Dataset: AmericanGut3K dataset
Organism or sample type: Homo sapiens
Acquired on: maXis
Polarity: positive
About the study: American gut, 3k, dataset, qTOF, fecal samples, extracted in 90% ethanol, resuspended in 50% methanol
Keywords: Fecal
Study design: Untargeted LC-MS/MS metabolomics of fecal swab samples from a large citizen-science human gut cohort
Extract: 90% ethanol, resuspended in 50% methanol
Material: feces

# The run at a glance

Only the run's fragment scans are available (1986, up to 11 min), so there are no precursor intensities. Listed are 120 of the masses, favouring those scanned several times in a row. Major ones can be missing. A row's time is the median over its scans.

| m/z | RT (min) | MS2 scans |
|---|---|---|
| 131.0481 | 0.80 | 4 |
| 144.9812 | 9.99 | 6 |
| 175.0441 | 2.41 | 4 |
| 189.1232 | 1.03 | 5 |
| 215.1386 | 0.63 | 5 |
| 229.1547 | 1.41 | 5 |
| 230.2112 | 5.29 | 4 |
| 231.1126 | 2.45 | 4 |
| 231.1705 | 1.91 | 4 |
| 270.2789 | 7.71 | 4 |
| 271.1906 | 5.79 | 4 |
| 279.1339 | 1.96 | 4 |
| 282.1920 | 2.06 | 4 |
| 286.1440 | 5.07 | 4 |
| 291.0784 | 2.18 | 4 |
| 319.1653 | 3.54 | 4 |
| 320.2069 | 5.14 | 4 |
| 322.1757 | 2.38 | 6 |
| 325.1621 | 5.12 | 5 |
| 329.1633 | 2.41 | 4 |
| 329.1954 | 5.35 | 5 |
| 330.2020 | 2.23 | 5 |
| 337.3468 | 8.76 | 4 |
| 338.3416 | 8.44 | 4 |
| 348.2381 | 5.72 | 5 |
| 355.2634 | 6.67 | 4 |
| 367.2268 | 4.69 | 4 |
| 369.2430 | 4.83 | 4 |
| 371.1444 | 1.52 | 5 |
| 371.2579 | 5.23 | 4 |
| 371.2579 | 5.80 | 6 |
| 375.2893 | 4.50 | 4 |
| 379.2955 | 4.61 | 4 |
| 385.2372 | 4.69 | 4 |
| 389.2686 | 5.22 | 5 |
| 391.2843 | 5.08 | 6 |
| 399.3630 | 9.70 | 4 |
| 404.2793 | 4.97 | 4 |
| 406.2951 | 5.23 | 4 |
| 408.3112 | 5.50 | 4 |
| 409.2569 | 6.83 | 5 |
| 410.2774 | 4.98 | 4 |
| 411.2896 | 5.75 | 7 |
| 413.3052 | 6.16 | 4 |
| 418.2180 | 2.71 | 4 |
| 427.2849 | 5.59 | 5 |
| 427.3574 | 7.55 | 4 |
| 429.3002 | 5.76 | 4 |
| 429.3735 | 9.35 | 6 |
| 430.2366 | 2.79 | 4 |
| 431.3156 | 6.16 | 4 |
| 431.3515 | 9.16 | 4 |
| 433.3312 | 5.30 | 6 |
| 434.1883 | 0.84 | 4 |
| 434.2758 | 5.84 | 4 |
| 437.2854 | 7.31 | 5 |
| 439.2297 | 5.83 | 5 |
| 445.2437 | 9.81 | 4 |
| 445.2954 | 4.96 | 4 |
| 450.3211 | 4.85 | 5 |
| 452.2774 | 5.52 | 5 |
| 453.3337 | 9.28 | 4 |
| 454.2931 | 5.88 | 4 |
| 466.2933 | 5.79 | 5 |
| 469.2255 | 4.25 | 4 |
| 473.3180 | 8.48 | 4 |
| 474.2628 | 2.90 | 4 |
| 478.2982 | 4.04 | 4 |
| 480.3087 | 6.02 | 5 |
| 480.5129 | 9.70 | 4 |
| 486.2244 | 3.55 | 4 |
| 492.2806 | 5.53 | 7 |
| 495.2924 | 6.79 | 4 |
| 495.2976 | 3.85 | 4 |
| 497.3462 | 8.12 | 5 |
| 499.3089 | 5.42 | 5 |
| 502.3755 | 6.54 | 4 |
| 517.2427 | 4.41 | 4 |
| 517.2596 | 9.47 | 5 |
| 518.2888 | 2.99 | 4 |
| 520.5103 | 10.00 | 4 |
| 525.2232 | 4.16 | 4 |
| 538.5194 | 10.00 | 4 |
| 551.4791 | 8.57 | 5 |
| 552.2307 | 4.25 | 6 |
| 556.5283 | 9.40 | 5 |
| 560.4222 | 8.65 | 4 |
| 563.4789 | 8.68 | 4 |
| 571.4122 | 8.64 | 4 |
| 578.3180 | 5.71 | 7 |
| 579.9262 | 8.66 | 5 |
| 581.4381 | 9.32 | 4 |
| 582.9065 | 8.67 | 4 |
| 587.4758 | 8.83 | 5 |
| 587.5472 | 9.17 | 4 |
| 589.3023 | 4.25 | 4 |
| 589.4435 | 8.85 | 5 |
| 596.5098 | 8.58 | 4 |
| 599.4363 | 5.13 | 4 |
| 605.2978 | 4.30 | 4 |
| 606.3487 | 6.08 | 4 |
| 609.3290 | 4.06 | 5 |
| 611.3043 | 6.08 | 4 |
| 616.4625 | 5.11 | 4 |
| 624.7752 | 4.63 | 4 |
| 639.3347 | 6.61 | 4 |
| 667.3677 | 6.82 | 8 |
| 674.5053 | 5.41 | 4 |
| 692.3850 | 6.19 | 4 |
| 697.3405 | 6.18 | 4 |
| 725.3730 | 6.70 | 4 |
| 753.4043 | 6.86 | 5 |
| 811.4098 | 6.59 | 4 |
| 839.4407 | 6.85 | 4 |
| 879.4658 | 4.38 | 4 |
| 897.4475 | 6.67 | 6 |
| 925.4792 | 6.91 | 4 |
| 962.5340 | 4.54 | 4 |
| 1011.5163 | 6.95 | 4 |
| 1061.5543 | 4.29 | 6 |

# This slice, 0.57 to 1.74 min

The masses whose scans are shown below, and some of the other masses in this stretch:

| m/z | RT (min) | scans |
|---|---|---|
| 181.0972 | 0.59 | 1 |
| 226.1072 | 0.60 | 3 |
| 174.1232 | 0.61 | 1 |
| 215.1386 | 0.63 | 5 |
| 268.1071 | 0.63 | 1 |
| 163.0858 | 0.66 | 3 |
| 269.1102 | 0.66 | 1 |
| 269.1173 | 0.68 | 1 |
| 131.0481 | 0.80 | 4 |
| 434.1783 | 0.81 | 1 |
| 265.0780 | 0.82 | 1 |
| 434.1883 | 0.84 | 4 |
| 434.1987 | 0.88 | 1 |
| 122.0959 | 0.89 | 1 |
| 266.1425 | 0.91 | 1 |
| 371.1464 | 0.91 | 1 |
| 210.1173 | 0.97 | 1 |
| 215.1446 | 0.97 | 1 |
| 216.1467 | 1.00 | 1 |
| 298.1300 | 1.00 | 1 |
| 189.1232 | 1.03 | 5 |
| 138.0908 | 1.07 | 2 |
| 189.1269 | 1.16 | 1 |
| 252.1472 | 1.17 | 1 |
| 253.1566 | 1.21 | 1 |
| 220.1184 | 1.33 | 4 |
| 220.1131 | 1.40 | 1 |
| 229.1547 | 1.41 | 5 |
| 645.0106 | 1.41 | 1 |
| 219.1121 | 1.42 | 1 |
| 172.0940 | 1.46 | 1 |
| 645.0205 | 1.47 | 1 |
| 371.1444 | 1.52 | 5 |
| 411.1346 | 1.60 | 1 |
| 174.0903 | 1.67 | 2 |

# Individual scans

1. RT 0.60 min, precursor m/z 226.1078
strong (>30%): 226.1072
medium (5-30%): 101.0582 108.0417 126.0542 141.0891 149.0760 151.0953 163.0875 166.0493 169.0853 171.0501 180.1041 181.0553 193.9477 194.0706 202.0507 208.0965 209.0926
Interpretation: C11H16NO4+; most likely C11H15NO4 as [M+H]+. No structure assigned.

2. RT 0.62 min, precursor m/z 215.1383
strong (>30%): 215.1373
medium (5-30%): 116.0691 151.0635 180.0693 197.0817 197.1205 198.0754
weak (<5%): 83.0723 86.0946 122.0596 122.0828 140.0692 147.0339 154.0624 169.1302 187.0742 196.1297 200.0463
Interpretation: The ion is C10H19N2O3+. This scan alone may not settle the call.

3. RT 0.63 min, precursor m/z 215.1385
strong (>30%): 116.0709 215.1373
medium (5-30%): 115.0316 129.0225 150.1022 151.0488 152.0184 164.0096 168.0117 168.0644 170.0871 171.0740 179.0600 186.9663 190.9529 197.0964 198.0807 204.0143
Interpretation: Best ion formula, uncertain: C10H19N2O3+. This scan alone may not settle the call.

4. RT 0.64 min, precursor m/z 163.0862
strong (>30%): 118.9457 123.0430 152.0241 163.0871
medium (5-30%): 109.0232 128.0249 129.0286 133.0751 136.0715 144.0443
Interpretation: The ion is C9H11N2O+. This ion alone may not settle the call.

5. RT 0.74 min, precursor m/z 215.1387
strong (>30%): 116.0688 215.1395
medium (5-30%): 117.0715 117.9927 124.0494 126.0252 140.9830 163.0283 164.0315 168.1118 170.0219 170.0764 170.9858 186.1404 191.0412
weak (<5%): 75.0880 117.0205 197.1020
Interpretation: Best ion formula, uncertain: C10H19N2O3+.

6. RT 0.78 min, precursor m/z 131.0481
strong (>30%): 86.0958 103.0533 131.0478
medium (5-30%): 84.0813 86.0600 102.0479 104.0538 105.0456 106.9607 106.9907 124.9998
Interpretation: Mass differences fit CO to 103.0533. Fragments with one fitting formula: 103.0533 C8H7+. Formula: undetermined. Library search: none.

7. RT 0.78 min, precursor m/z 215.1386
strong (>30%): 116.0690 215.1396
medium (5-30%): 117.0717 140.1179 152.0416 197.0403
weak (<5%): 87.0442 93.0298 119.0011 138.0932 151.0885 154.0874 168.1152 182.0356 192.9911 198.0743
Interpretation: The ion is C10H19N2O3+. This scan alone may not settle the call. Some main peaks are unassigned, so the spectrum may be mixed.

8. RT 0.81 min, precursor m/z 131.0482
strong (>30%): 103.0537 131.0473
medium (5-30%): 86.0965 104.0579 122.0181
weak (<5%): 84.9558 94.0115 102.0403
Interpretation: Mass differences fit CO to 103.0537. Fragments with one fitting formula: 103.0537 C8H7+. Formula: undetermined. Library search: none.

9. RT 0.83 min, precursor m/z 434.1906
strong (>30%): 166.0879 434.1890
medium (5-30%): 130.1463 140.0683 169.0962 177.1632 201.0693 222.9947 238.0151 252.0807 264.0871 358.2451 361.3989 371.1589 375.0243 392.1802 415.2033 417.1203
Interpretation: Best ion formula, uncertain: C25H28N3O2S+. This scan alone may not settle the call.

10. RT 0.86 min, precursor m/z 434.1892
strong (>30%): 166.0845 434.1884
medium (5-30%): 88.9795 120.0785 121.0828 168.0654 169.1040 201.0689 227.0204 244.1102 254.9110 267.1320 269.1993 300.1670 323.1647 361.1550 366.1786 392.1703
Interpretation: [M+Na]+ of C23H29N3O2S; a weak lead is Acetophenazine, CC(=O)c1ccc2c(c1)N(CCCN1CCN(CCO)CC1)c1ccccc1S2 or something close to it. This scan alone may not settle the call. Confidence 0.60.
Assigned peaks:
- 434.1884 C23H29N3NaO2S+ (precursor)
- 300.1670 C15H23N3NaO2+
- 267.1320 C14H18N3NaO+•
- 169.1040 C10H17S+
- 168.0654 C9H9N2Na+•
- 166.0845 C7H13NNaO2+
- 120.0785 C6H11NNa+
Chance of each structure for C23H29N3O2S [M+Na]+:
- Acetophenazine, CC(=O)c1ccc2c(c1)N(CCCN1CCN(CCO)CC1)c1ccccc1S2 0.31
- other 0.69

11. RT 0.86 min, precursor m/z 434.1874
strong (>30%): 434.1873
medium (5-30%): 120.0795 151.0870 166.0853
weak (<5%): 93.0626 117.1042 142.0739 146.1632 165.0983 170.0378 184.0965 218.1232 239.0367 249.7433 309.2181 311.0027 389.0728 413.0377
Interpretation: Best ion formula, uncertain: C23H29N3NaO2S+. This scan alone may not settle the call.

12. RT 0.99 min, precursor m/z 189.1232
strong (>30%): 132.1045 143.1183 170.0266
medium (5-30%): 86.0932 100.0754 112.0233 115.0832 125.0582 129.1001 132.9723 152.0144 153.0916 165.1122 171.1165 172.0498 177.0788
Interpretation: C8H17N2O3+; most likely C8H16N2O3 as [M+H]+. No structure assigned.

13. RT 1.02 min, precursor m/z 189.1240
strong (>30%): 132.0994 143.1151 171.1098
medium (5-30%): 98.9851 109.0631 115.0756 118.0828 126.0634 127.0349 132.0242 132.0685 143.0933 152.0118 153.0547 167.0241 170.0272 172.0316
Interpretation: C8H17N2O3+; most likely C8H16N2O3 as [M+H]+. No structure assigned.

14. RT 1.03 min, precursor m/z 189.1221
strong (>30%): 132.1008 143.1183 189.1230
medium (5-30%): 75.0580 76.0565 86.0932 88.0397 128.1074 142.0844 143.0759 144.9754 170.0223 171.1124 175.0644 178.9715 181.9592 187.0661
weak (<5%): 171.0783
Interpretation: C8H17N2O3+; most likely C8H16N2O3 as [M+H]+. No structure assigned. Confidence 0.84. Class: Carboxylic acids and derivatives. This scan alone may not settle the call.
Assigned peaks:
- 189.1230 C8H17N2O3+ (precursor)
- 171.1124 C8H15N2O2+
- 143.1183 C7H15N2O+
- 132.1008 C6H14NO2+
- 128.1074 C7H14NO+
- 88.0397 C3H6NO2+
Chance of each structure for C8H16N2O3 [M+H]+:
- Gly-Ile, CCC(C)C(NC(=O)CN)C(=O)O 0.14
- other 0.86

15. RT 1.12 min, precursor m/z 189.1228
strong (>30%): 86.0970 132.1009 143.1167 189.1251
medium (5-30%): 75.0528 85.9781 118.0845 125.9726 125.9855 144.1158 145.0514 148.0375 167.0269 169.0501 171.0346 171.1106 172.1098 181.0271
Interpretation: Mass differences fit CH2O2 to 143.1167. Candidate ion formulas, none certain: C8H17N2O3+ 0.85. If right, neutral C8H16N2O3, [M+H]+. Assuming C8H17N2O3+: fragment formulas: 143.1167 C7H15N2O+, 132.1009 C6H14NO2+, 86.0970 C5H12N+. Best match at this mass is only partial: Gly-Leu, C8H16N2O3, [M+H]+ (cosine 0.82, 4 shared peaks).

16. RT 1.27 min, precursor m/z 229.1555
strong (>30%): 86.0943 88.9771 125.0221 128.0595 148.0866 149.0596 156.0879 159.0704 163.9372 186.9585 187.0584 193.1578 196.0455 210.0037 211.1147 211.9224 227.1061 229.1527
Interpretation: Best ion formula, uncertain: C11H21N2O3+. This scan alone may not settle the call. Some main peaks are unassigned, so the spectrum may be mixed.

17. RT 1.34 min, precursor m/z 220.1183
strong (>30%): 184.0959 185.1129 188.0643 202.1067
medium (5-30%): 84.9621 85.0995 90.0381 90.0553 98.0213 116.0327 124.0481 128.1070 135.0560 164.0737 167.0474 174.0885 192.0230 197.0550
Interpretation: Mass differences fit H2O to 202.1067, 2 H2O to 184.0959. Fragments with one fitting formula: 128.1070 C7H14NO+, 90.0553 C3H8NO2+. Formula: undetermined. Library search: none.

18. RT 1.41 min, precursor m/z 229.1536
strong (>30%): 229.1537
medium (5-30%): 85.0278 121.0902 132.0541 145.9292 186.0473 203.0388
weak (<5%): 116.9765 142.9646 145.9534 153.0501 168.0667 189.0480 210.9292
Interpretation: Best ion formula, uncertain: C11H21N2O3+. This scan alone may not settle the call.

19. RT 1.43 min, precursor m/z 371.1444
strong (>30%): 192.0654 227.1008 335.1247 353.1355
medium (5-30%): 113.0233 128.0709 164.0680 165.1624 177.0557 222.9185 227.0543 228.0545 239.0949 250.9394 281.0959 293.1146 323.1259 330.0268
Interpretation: Fragments with one fitting formula: 128.0709 C6H10NO2+, 113.0233 C5H5O3+. Formula: undetermined. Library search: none.

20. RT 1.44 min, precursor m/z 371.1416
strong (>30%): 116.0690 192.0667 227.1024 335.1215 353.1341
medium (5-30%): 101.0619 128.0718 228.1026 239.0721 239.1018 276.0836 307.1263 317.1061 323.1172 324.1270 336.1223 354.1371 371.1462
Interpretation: Mass differences fit 2 H2O to 335.1215, CH2O2 + H2O to 307.1263. Formula: undetermined. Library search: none.

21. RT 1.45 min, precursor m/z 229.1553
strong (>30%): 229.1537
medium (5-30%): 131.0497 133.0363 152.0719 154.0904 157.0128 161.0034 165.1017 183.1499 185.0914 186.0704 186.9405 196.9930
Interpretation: The ion is C11H21N2O3+. This scan alone may not settle the call.

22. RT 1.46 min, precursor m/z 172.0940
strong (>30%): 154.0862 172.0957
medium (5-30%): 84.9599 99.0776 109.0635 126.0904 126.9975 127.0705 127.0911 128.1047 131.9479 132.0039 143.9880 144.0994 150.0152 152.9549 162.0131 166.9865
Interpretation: Mass differences fit CO to 144.0994, CO2 to 128.1047. Formula: undetermined. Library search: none.

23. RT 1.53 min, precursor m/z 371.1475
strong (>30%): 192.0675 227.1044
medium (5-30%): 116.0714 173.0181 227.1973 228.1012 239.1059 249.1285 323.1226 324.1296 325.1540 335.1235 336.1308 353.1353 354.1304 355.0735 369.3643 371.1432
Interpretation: Mass differences fit H2O to 353.1353. Formula: undetermined. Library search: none.

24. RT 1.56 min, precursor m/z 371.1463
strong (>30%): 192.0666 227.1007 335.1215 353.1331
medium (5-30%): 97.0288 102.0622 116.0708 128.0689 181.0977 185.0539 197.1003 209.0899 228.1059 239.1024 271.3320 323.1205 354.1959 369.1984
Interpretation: Fragments with one fitting formula: 116.0708 C5H10NO2+, 97.0288 C5H5O2+. Formula: undetermined. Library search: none.

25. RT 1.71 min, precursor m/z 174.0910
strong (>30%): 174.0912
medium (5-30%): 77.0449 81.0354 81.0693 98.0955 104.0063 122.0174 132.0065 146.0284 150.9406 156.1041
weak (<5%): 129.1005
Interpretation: Best ion formula, uncertain: C11H12NO+. This scan alone may not settle the call.

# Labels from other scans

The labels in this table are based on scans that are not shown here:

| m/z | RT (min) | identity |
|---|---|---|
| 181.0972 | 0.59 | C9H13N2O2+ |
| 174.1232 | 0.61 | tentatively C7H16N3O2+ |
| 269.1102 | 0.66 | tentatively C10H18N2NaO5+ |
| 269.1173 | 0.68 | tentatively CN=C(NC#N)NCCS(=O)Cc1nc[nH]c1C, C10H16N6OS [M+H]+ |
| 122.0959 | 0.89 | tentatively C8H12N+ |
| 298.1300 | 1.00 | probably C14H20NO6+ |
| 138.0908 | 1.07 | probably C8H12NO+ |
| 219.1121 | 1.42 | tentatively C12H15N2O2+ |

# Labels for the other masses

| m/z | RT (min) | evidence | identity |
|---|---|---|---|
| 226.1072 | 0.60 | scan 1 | probably C11H15NO4 [M+H]+ |
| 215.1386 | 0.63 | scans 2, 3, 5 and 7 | probably C10H19N2O3+ |
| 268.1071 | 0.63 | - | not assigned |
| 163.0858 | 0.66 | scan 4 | probably C9H11N2O+ |
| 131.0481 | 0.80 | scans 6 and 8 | not assigned |
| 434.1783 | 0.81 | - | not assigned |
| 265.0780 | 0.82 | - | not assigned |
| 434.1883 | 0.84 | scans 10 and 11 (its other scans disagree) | tentatively Acetophenazine or an isomer, C23H29N3O2S [M+Na]+ |
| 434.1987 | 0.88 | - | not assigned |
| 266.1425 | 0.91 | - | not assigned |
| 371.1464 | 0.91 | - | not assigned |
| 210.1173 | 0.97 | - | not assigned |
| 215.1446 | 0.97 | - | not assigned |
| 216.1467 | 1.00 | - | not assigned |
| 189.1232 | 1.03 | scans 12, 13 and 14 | probably C8H16N2O3 [M+H]+ |
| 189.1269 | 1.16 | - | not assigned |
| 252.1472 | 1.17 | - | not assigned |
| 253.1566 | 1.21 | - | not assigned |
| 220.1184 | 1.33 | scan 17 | not assigned |
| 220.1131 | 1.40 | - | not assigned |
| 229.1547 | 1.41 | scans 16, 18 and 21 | tentatively C11H21N2O3+ (the spectrum may be mixed) |
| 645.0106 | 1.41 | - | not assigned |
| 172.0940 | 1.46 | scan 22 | not assigned |
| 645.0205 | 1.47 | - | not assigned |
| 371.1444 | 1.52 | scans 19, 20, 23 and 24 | not assigned |
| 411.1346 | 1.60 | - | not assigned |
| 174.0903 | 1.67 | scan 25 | tentatively C11H12NO+ |